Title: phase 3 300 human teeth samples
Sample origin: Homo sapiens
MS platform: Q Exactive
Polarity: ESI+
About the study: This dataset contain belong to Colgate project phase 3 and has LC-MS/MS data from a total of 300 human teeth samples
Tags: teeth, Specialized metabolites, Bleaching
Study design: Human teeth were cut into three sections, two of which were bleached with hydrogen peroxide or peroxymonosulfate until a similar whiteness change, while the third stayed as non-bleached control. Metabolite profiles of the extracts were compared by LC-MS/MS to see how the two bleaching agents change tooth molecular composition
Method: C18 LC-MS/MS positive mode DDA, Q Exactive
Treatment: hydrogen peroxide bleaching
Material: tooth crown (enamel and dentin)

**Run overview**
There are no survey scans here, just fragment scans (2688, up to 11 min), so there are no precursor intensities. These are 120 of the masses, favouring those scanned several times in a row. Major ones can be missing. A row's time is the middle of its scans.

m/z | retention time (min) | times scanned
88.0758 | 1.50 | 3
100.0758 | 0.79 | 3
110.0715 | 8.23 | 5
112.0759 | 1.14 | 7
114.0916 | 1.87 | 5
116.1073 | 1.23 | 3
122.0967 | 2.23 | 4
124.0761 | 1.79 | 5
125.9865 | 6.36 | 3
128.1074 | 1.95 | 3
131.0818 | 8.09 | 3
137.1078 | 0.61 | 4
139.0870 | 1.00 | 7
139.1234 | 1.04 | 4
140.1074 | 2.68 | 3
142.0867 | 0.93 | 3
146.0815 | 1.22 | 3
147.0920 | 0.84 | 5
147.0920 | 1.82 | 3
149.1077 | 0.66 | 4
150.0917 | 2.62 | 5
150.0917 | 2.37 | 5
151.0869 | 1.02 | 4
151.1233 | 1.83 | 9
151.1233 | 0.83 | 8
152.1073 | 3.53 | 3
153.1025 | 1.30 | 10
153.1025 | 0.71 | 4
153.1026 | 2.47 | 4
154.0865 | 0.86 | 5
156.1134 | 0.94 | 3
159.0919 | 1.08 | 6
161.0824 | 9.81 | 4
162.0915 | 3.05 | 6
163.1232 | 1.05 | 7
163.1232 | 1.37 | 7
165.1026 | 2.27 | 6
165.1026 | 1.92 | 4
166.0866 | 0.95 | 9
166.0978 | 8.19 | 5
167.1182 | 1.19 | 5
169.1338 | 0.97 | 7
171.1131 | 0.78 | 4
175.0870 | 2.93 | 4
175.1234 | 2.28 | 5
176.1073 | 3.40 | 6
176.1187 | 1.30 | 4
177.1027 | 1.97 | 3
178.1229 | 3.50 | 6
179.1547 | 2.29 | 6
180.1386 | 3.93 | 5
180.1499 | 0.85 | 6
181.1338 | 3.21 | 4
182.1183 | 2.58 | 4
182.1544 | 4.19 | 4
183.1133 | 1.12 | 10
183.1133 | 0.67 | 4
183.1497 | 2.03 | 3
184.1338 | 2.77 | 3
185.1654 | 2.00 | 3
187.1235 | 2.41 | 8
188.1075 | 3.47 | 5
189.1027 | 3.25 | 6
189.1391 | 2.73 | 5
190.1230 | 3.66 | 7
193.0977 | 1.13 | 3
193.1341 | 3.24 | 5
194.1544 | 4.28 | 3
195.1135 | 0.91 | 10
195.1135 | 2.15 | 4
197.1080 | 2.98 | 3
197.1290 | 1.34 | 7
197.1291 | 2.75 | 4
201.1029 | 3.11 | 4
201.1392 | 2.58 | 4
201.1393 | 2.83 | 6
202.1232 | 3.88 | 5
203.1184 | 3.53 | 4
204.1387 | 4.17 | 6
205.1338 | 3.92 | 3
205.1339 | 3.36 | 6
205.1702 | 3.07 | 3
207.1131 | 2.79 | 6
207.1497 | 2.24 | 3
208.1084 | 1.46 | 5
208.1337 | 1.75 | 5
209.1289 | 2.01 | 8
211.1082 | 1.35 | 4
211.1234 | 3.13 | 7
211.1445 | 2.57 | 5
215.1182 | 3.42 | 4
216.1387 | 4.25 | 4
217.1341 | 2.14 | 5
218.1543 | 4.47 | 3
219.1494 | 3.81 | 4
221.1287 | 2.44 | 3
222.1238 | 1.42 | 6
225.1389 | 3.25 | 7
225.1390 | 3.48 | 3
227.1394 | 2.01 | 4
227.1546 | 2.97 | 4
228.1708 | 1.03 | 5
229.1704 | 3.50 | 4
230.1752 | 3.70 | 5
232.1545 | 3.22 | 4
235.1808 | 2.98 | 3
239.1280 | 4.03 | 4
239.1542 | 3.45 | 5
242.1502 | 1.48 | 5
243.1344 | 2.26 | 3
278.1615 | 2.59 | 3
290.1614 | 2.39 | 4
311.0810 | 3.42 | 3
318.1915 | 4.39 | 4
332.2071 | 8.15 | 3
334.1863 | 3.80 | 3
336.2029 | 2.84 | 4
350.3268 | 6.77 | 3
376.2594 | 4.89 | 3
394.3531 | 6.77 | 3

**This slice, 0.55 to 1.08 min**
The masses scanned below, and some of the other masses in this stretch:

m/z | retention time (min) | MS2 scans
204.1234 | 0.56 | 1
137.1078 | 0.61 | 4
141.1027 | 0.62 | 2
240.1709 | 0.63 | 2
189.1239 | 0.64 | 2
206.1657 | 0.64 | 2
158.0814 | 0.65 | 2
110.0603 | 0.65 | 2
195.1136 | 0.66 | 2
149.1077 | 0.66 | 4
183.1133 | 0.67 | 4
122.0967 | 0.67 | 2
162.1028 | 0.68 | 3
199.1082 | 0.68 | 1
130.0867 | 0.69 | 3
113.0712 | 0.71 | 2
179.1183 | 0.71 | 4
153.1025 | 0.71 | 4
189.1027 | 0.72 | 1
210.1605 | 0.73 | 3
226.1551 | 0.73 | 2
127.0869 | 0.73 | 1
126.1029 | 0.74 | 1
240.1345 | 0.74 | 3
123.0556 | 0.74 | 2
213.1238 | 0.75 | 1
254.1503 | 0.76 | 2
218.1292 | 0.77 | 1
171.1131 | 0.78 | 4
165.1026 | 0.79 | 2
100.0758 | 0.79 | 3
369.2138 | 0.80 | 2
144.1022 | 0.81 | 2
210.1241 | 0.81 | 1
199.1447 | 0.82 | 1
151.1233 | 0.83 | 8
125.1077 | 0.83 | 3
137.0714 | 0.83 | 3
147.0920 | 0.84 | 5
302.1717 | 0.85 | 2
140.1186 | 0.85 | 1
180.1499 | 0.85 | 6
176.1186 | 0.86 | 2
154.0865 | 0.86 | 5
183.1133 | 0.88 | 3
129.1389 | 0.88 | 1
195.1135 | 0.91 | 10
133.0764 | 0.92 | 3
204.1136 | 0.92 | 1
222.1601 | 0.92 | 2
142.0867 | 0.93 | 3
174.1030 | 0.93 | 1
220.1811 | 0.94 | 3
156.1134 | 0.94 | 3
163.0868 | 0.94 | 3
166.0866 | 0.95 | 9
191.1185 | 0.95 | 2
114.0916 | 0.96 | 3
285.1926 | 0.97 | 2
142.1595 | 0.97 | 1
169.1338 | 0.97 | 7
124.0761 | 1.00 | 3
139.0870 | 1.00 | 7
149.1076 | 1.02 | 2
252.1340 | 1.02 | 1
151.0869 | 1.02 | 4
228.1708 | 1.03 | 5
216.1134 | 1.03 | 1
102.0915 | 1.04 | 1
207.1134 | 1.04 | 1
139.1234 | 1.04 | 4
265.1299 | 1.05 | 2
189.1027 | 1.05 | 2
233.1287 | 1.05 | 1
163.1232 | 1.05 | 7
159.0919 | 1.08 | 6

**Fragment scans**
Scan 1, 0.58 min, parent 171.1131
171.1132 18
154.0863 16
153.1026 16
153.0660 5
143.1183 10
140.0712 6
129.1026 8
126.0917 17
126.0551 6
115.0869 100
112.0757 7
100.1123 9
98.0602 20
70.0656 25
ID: Composition C8H15N2O2+; not identified further.
Peak assignments:
  m/z 70.0656 C4H8N+
  m/z 98.0602 C5H8NO+
  m/z 100.1123 C6H14N+
  m/z 112.0757 C6H10NO+
  m/z 115.0869 C5H11N2O+
  m/z 126.0551 C6H8NO2+
  m/z 126.0917 C7H12NO+
  m/z 129.1026 C6H13N2O+
  m/z 140.0712 C7H10NO2+
  m/z 143.1183 C7H15N2O+
  m/z 153.1026 C8H13N2O+
  m/z 154.0863 C8H12NO2+
  m/z 171.1132 precursor

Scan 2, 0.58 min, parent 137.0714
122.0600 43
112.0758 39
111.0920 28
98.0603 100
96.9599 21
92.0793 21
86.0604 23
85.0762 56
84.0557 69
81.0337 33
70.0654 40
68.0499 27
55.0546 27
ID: Best ion formula, uncertain: C7H9N2O+.

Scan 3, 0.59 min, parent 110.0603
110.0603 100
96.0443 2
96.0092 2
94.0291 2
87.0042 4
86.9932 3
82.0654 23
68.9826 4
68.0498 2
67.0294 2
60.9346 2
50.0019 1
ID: C6H8NO+; most likely C6H7NO as [M+H]+. No structure assigned.
Peak assignments:
  m/z 50.0019 C3N+
  m/z 68.0498 C4H6N+
  m/z 82.0654 C5H8N+
  m/z 94.0291 C5H4NO+
  m/z 96.0443 C5H6NO+
  m/z 110.0603 precursor

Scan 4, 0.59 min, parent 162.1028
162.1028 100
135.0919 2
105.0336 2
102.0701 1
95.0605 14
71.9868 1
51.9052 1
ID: Composition C9H12N3+; not identified further.
Peak assignments:
  m/z 95.0605 C5H7N2+
  m/z 135.0919 C8H11N2+
  m/z 162.1028 precursor

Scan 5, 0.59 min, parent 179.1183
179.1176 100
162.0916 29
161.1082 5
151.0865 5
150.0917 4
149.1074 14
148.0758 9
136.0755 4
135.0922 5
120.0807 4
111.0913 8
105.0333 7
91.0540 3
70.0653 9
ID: Composition C10H15N2O+; not identified further.
Peak assignments:
  m/z 70.0653 C4H8N+
  m/z 91.0540 C7H7+
  m/z 105.0333 C7H5O+
  m/z 111.0913 C6H11N2+
  m/z 120.0807 C8H10N+
  m/z 135.0922 C8H11N2+
  m/z 136.0755 C8H10NO+
  m/z 148.0758 C9H10NO+
  m/z 149.1074 C9H13N2+
  m/z 150.0917 C9H12NO+
  m/z 151.0865 C8H11N2O+
  m/z 161.1082 C10H13N2+
  m/z 162.0916 C10H12NO+
  m/z 179.1176 precursor

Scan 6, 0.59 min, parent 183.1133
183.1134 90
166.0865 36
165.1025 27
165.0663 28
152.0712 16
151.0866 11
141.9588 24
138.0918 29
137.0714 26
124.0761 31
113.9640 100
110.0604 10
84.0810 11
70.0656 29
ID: Best ion formula, uncertain: C9H15N2O2+. A better scan would help confirm this.
Peak assignments:
  m/z 70.0656 C4H8N+
  m/z 84.0810 C5H10N+
  m/z 110.0604 C6H8NO+
  m/z 124.0761 C7H10NO+
  m/z 137.0714 C7H9N2O+
  m/z 138.0918 C8H12NO+
  m/z 151.0866 C8H11N2O+
  m/z 152.0712 C8H10NO2+
  m/z 165.1025 C9H13N2O+
  m/z 166.0865 C9H12NO2+
  m/z 183.1134 precursor

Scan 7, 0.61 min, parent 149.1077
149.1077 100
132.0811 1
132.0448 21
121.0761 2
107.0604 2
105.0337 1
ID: Best ion formula, uncertain: C9H13N2+.

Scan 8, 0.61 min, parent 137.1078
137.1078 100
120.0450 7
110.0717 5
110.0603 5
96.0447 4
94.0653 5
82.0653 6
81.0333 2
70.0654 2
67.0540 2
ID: Best ion formula, uncertain: C8H13N2+.

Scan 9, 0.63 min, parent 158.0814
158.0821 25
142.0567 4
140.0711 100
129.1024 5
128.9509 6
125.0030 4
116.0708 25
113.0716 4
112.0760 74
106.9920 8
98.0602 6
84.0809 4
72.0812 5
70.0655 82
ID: [M+H]+ of C7H11NO3, probably N-acetylproline, CC(=O)N1CCCC1C(=O)O.
Structure candidates for C7H11NO3 [M+H]+, most likely first:
  N-acetylproline, CC(=O)N1CCCC1C(=O)O: 0.78
  none of these: 0.22
Peak assignments:
  m/z 70.0655 C4H8N+ pyrrolinium (proline/pyrrolidine immonium)
  m/z 72.0812 C4H10N+
  m/z 98.0602 C5H8NO+
  m/z 112.0760 C6H10NO+
  m/z 116.0708 C5H10NO2+
  m/z 140.0711 C7H10NO2+
  m/z 158.0821 precursor

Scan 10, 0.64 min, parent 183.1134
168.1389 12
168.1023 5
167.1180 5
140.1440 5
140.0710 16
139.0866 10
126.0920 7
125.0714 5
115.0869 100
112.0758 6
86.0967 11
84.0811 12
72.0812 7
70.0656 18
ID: C9H15N2O2+; most likely C9H14N2O2 as [M+H]+. No structure assigned.
Peak assignments:
  m/z 70.0656 C4H8N+
  m/z 72.0812 C4H10N+
  m/z 84.0811 C5H10N+
  m/z 86.0967 C5H12N+
  m/z 112.0758 C6H10NO+
  m/z 115.0869 C5H11N2O+
  m/z 125.0714 C6H9N2O+
  m/z 126.0920 C7H12NO+
  m/z 139.0866 C7H11N2O+
  m/z 140.0710 C7H10NO2+

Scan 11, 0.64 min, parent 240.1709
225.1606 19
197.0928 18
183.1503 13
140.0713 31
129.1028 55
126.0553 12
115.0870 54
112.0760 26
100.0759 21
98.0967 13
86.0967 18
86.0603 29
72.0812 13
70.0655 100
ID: Best ion formula, uncertain: C12H22N3O2+.
Peak assignments:
  m/z 70.0655 C4H8N+
  m/z 72.0812 C4H10N+
  m/z 86.0603 C4H8NO+
  m/z 86.0967 C5H12N+
  m/z 98.0967 C6H12N+
  m/z 100.0759 C5H10NO+
  m/z 112.0760 C6H10NO+
  m/z 115.0870 C5H11N2O+
  m/z 126.0553 C6H8NO2+
  m/z 129.1028 C6H13N2O+
  m/z 140.0713 C7H10NO2+
  m/z 183.1503 C10H19N2O+

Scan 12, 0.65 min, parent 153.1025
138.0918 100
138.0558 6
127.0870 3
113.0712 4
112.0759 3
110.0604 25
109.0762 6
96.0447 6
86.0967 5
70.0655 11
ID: Composition C8H13N2O+; not identified further.

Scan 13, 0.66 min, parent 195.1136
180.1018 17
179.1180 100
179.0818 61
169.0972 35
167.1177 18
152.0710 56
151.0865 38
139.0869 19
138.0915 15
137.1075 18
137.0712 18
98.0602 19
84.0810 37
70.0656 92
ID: Best ion formula, uncertain: C10H15N2O2+. A better scan would help confirm this.
Structure candidates for C10H14N2O2 [M+H]+, most likely first:
  O=C1C2CCCN2C(=O)C2CCCN12: 0.17
  none of these: 0.83
Peak assignments:
  m/z 70.0656 C4H8N+
  m/z 84.0810 C5H10N+
  m/z 98.0602 C5H8NO+
  m/z 137.0712 C7H9N2O+
  m/z 137.1075 C8H13N2+
  m/z 138.0915 C8H12NO+
  m/z 139.0869 C7H11N2O+
  m/z 151.0865 C8H11N2O+
  m/z 152.0710 C8H10NO2+
  m/z 167.1177 C9H15N2O+
  m/z 169.0972 C8H13N2O2+
  m/z 179.0818 C9H11N2O2+

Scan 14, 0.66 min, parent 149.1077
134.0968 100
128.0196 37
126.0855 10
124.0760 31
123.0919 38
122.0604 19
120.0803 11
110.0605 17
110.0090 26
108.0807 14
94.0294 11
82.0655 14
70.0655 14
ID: Composition C9H13N2+; not identified further. A better scan would help confirm this.

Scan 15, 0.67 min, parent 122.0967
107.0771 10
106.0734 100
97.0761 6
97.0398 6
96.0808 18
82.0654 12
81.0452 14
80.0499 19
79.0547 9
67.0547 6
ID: C8H12N+; most likely C8H11N as [M+H]+. No structure assigned. Much of the strong signal is not assigned to this ion.

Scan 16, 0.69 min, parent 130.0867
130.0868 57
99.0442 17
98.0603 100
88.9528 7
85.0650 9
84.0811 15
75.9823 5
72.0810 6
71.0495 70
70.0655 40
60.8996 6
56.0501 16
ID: C6H12NO2+; most likely C6H11NO2 as [M+H]+. No structure assigned.
Peak assignments:
  m/z 56.0501 C3H6N+
  m/z 70.0655 C4H8N+
  m/z 71.0495 C4H7O+
  m/z 72.0810 C4H10N+
  m/z 84.0811 C5H10N+
  m/z 85.0650 C5H9O+
  m/z 98.0603 C5H8NO+
  m/z 99.0442 C5H7O2+
  m/z 130.0868 precursor

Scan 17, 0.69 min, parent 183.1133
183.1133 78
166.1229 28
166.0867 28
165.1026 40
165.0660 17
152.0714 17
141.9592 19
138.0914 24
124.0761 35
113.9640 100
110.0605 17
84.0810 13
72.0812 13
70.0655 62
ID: Best ion formula, uncertain: C9H15N2O2+. A better scan would help confirm this.
Peak assignments:
  m/z 70.0655 C4H8N+
  m/z 72.0812 C4H10N+
  m/z 84.0810 C5H10N+
  m/z 110.0605 C6H8NO+
  m/z 124.0761 C7H10NO+
  m/z 138.0914 C8H12NO+
  m/z 152.0714 C8H10NO2+
  m/z 165.1026 C9H13N2O+
  m/z 166.0867 C9H12NO2+
  m/z 183.1133 precursor

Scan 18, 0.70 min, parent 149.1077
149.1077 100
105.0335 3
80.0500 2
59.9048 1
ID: Best ion formula, uncertain: C9H13N2+. A better scan would help confirm this.

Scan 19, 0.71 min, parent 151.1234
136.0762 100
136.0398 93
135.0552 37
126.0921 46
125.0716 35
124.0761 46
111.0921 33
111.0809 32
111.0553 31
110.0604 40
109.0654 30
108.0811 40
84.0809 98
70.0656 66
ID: Best ion formula, uncertain: C9H15N2+. A better scan would help confirm this. Much of the strong signal is not assigned to this ion.

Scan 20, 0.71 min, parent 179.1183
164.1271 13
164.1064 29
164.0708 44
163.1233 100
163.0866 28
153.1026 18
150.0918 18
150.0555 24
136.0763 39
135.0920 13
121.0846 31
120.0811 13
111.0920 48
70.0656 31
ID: Best ion formula, uncertain: C10H15N2O+. May be an in-source fragment.
Peak assignments:
  m/z 70.0656 C4H8N+
  m/z 111.0920 C6H11N2+
  m/z 120.0811 C8H10N+
  m/z 135.0920 C8H11N2+
  m/z 136.0763 C8H10NO+
  m/z 150.0918 C9H12NO+
  m/z 153.1026 C8H13N2O+
  m/z 163.0866 C9H11N2O+

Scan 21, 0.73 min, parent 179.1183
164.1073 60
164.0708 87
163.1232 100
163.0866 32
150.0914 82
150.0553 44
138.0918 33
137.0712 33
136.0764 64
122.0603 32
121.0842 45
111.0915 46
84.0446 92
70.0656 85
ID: Best ion formula, uncertain: C10H15N2O+. May be an in-source fragment.
Peak assignments:
  m/z 70.0656 C4H8N+
  m/z 84.0446 C4H6NO+
  m/z 111.0915 C6H11N2+
  m/z 122.0603 C7H8NO+
  m/z 136.0764 C8H10NO+
  m/z 137.0712 C7H9N2O+
  m/z 138.0918 C8H12NO+
  m/z 150.0914 C9H12NO+
  m/z 163.0866 C9H11N2O+

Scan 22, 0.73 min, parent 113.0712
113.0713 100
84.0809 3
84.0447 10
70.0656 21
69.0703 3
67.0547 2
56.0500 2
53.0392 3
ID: C5H9N2O+; most likely C5H8N2O as [M+H]+. No structure assigned.
Structure candidates for C5H8N2O [M+H]+, most likely first:
  4-methyl-5,6-dihydro-1H-pyrimidin-2-one, CC1=NC(=O)NCC1: 0.12
  none of these: 0.88
Peak assignments:
  m/z 53.0392 C4H5+
  m/z 56.0500 C3H6N+
  m/z 70.0656 C4H8N+
  m/z 84.0447 C4H6NO+
  m/z 113.0713 precursor

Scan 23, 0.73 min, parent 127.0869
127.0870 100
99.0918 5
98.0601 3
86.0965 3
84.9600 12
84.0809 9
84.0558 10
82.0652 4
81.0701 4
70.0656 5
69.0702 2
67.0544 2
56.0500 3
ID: Appears at about the same time as scan 3, and the two masses fit one molecule, C6H7NO, as [M+H]+ there and [M+NH4]+ here. So this ion is probably C6H11N2O+.
Peak assignments:
  m/z 56.0500 C3H6N+
  m/z 67.0544 C5H7+
  m/z 69.0702 C5H9+
  m/z 70.0656 C4H8N+
  m/z 82.0652 C5H8N+
  m/z 84.0809 C5H10N+
  m/z 98.0601 C5H8NO+
  m/z 99.0918 C5H11N2+
  m/z 127.0870 precursor

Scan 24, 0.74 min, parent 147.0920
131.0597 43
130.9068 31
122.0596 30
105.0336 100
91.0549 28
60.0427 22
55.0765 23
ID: Best ion formula, uncertain: C9H11N2+. Much of the strong signal is not assigned to this ion.

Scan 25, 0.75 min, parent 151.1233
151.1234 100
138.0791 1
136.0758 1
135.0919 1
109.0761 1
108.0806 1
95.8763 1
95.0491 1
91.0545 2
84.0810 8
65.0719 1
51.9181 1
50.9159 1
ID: C9H15N2+; most likely C9H14N2 as [M+H]+. No structure assigned.
Structure candidates for C9H14N2 [M+H]+, most likely first:
  C=NC=C(C)NC(=C)C(=C)C: 0.37
  3-methyl-N-pyrrol-1-ylbutan-2-imine, CC(=Nn1cccc1)C(C)C: 0.07
  1-(1-methylpyrrolidin-3-yl)pyrrole, CN1CCC(n2cccc2)C1: 0.06
  none of these: 0.50
Peak assignments:
  m/z 84.0810 C5H10N+
  m/z 91.0545 C7H7+
  m/z 108.0806 C7H10N+
  m/z 109.0761 C6H9N2+
  m/z 135.0919 C8H11N2+
  m/z 151.1234 precursor

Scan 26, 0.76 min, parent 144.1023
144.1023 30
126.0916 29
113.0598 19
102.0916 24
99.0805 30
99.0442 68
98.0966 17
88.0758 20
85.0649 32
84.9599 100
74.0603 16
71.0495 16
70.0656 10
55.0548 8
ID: Composition C7H14NO2+; not identified further.
Peak assignments:
  m/z 55.0548 C4H7+
  m/z 70.0656 C4H8N+
  m/z 71.0495 C4H7O+
  m/z 74.0603 C3H8NO+
  m/z 85.0649 C5H9O+
  m/z 88.0758 C4H10NO+
  m/z 98.0966 C6H12N+
  m/z 99.0442 C5H7O2+
  m/z 99.0805 C6H11O+
  m/z 102.0916 C5H12NO+
  m/z 113.0598 C6H9O2+
  m/z 126.0916 C7H12NO+
  m/z 144.1023 precursor

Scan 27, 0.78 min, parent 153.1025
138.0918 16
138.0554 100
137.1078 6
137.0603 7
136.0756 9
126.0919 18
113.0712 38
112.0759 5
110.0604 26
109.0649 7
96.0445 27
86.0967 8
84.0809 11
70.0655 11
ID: Composition C8H13N2O+; not identified further.
Peak assignments:
  m/z 70.0655 C4H8N+
  m/z 84.0809 C5H10N+
  m/z 86.0967 C5H12N+
  m/z 96.0445 C5H6NO+
  m/z 109.0649 C7H9O+
  m/z 110.0604 C6H8NO+
  m/z 112.0759 C6H10NO+
  m/z 113.0712 C5H9N2O+
  m/z 126.0919 C7H12NO+
  m/z 136.0756 C8H10NO+

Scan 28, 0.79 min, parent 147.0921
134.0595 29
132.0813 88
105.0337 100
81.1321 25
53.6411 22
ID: Best ion formula, uncertain: C9H11N2+. A better scan would help confirm this. Much of the strong signal is not assigned to this ion.

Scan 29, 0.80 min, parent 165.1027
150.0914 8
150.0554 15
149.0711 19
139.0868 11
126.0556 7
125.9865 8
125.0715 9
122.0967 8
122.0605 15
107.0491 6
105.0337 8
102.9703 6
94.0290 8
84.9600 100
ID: Best ion formula, uncertain: C9H13N2O+. Much of the strong signal is not assigned to this ion.

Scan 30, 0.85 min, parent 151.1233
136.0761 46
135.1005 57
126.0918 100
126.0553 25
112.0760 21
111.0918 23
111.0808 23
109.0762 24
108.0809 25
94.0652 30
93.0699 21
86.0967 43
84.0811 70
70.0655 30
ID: Composition C9H15N2+; not identified further. Much of the strong signal is not assigned to this ion.

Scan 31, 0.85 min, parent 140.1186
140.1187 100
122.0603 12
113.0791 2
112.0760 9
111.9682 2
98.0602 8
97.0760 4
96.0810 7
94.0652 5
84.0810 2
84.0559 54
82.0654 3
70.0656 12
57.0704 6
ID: C7H14N3+; most likely C7H13N3 as [M+H]+. No structure assigned.
Peak assignments:
  m/z 57.0704 C4H9+
  m/z 70.0656 C4H8N+
  m/z 82.0654 C5H8N+
  m/z 84.0559 C3H6N3+
  m/z 94.0652 C6H8N+
  m/z 96.0810 C6H10N+
  m/z 97.0760 C5H9N2+
  m/z 140.1187 precursor

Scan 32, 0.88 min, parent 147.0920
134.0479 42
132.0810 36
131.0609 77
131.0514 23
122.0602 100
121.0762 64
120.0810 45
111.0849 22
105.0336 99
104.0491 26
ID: Best ion formula, uncertain: C9H11N2+. Much of the strong signal is not assigned to this ion.

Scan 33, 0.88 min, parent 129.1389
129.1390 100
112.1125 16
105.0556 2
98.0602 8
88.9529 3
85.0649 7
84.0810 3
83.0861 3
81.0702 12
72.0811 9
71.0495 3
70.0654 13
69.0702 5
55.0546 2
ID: C7H17N2+; most likely C7H16N2 as [M+H]+. No structure assigned.
Peak assignments:
  m/z 55.0546 C4H7+
  m/z 69.0702 C5H9+
  m/z 70.0654 C4H8N+
  m/z 72.0811 C4H10N+
  m/z 83.0861 C6H11+
  m/z 84.0810 C5H10N+
  m/z 112.1125 C7H14N+
  m/z 129.1390 precursor

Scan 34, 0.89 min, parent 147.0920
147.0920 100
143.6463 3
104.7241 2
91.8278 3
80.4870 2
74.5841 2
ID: Best ion formula, uncertain: C9H11N2+. A better scan would help confirm this.

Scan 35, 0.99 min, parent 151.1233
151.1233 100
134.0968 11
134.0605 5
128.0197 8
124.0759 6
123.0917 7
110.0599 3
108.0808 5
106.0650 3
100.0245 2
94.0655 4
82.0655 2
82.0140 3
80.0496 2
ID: Composition C9H15N2+; not identified further.
Peak assignments:
  m/z 80.0496 C5H6N+
  m/z 82.0655 C5H8N+
  m/z 94.0655 C6H8N+
  m/z 106.0650 C7H8N+
  m/z 108.0808 C7H10N+
  m/z 123.0917 C7H11N2+
  m/z 134.0968 C9H12N+
  m/z 151.1233 precursor

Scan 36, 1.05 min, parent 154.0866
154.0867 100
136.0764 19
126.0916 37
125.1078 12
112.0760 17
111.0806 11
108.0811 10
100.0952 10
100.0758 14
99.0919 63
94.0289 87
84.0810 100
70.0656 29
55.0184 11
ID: Composition C8H12NO2+; not identified further.
Peak assignments:
  m/z 55.0184 C3H3O+
  m/z 70.0656 C4H8N+
  m/z 84.0810 C5H10N+
  m/z 94.0289 C5H4NO+
  m/z 100.0758 C5H10NO+
  m/z 108.0811 C7H10N+
  m/z 111.0806 C7H11O+
  m/z 112.0760 C6H10NO+
  m/z 126.0916 C7H12NO+
  m/z 136.0764 C8H10NO+
  m/z 154.0867 precursor

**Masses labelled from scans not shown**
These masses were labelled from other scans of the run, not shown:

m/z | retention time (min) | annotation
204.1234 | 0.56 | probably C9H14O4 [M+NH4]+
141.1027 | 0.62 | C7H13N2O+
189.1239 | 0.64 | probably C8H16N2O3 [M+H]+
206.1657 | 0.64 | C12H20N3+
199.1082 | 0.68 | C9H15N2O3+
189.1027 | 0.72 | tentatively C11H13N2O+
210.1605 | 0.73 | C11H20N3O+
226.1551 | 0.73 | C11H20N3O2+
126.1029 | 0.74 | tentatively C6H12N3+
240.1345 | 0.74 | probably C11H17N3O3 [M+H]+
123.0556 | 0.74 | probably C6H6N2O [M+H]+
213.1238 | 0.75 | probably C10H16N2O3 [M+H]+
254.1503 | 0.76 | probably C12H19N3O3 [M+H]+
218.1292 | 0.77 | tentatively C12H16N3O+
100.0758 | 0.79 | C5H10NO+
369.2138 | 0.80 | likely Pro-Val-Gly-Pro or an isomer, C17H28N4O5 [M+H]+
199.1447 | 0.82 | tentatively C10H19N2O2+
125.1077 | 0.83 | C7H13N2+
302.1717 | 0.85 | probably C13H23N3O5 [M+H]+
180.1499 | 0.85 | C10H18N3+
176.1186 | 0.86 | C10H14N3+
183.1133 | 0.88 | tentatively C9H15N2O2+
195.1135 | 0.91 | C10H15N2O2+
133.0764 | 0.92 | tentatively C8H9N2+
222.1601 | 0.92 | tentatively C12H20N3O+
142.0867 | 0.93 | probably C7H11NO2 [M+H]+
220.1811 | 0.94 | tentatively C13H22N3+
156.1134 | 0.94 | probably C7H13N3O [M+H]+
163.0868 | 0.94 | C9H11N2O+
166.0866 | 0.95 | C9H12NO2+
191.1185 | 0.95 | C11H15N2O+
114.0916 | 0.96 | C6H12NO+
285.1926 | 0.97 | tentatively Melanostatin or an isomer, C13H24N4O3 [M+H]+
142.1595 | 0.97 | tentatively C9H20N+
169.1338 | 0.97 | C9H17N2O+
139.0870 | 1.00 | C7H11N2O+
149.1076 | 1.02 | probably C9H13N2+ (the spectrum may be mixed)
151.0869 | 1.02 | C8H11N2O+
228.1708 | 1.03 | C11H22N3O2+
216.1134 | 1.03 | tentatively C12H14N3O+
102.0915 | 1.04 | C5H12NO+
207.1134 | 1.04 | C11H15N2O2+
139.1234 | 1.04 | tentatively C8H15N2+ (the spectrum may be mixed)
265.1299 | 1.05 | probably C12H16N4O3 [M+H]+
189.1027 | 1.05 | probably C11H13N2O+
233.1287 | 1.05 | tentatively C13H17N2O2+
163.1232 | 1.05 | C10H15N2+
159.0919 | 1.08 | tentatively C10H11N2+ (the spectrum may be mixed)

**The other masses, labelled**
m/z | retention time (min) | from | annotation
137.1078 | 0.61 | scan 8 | tentatively C8H13N2+
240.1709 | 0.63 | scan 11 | tentatively C12H22N3O2+
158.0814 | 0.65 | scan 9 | likely N-acetylproline, C7H11NO3 [M+H]+
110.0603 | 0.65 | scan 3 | probably C6H7NO [M+H]+
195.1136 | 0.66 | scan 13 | tentatively C10H15N2O2+
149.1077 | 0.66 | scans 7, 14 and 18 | tentatively C9H13N2+
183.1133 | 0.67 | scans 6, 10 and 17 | probably C9H14N2O2 [M+H]+
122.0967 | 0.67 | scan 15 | probably C8H11N [M+H]+ (the spectrum may be mixed)
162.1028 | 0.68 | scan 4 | C9H12N3+
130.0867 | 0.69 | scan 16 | probably C6H11NO2 [M+H]+
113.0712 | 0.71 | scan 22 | probably C5H8N2O [M+H]+
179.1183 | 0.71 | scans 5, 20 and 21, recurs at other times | C10H15N2O+ (perhaps background, or a peak's tail)
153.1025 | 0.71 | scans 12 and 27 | probably C8H13N2O+
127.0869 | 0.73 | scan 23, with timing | probably [M+NH4]+ of the molecule that gives 110.0603 (C6H7NO)
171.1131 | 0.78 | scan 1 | C8H15N2O2+
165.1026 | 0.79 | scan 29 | tentatively C9H13N2O+ (the spectrum may be mixed)
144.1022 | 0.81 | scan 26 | C7H14NO2+
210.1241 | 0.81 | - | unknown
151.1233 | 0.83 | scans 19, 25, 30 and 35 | probably C9H14N2 [M+H]+
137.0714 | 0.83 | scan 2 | tentatively C7H9N2O+
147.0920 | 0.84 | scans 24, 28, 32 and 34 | tentatively C9H11N2+ (the spectrum may be mixed)
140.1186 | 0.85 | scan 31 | probably C7H13N3 [M+H]+
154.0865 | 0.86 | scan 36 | C8H12NO2+
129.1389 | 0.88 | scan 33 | probably C7H16N2 [M+H]+
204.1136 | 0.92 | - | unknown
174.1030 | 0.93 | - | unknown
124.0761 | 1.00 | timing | probably [M+H-H2O]+ of the molecule that gives 142.0867 (C7H11NO2)
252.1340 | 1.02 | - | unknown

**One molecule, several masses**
- At 0.65 min, 2 masses probably come from one molecule, C6H7NO: 110.0603 [M+H]+ and 127.0869 [M+NH4]+.
- At 0.93 min, 2 masses probably come from one molecule, C7H11NO2: 142.0867 [M+H]+ and 124.0761 [M+H-H2O]+.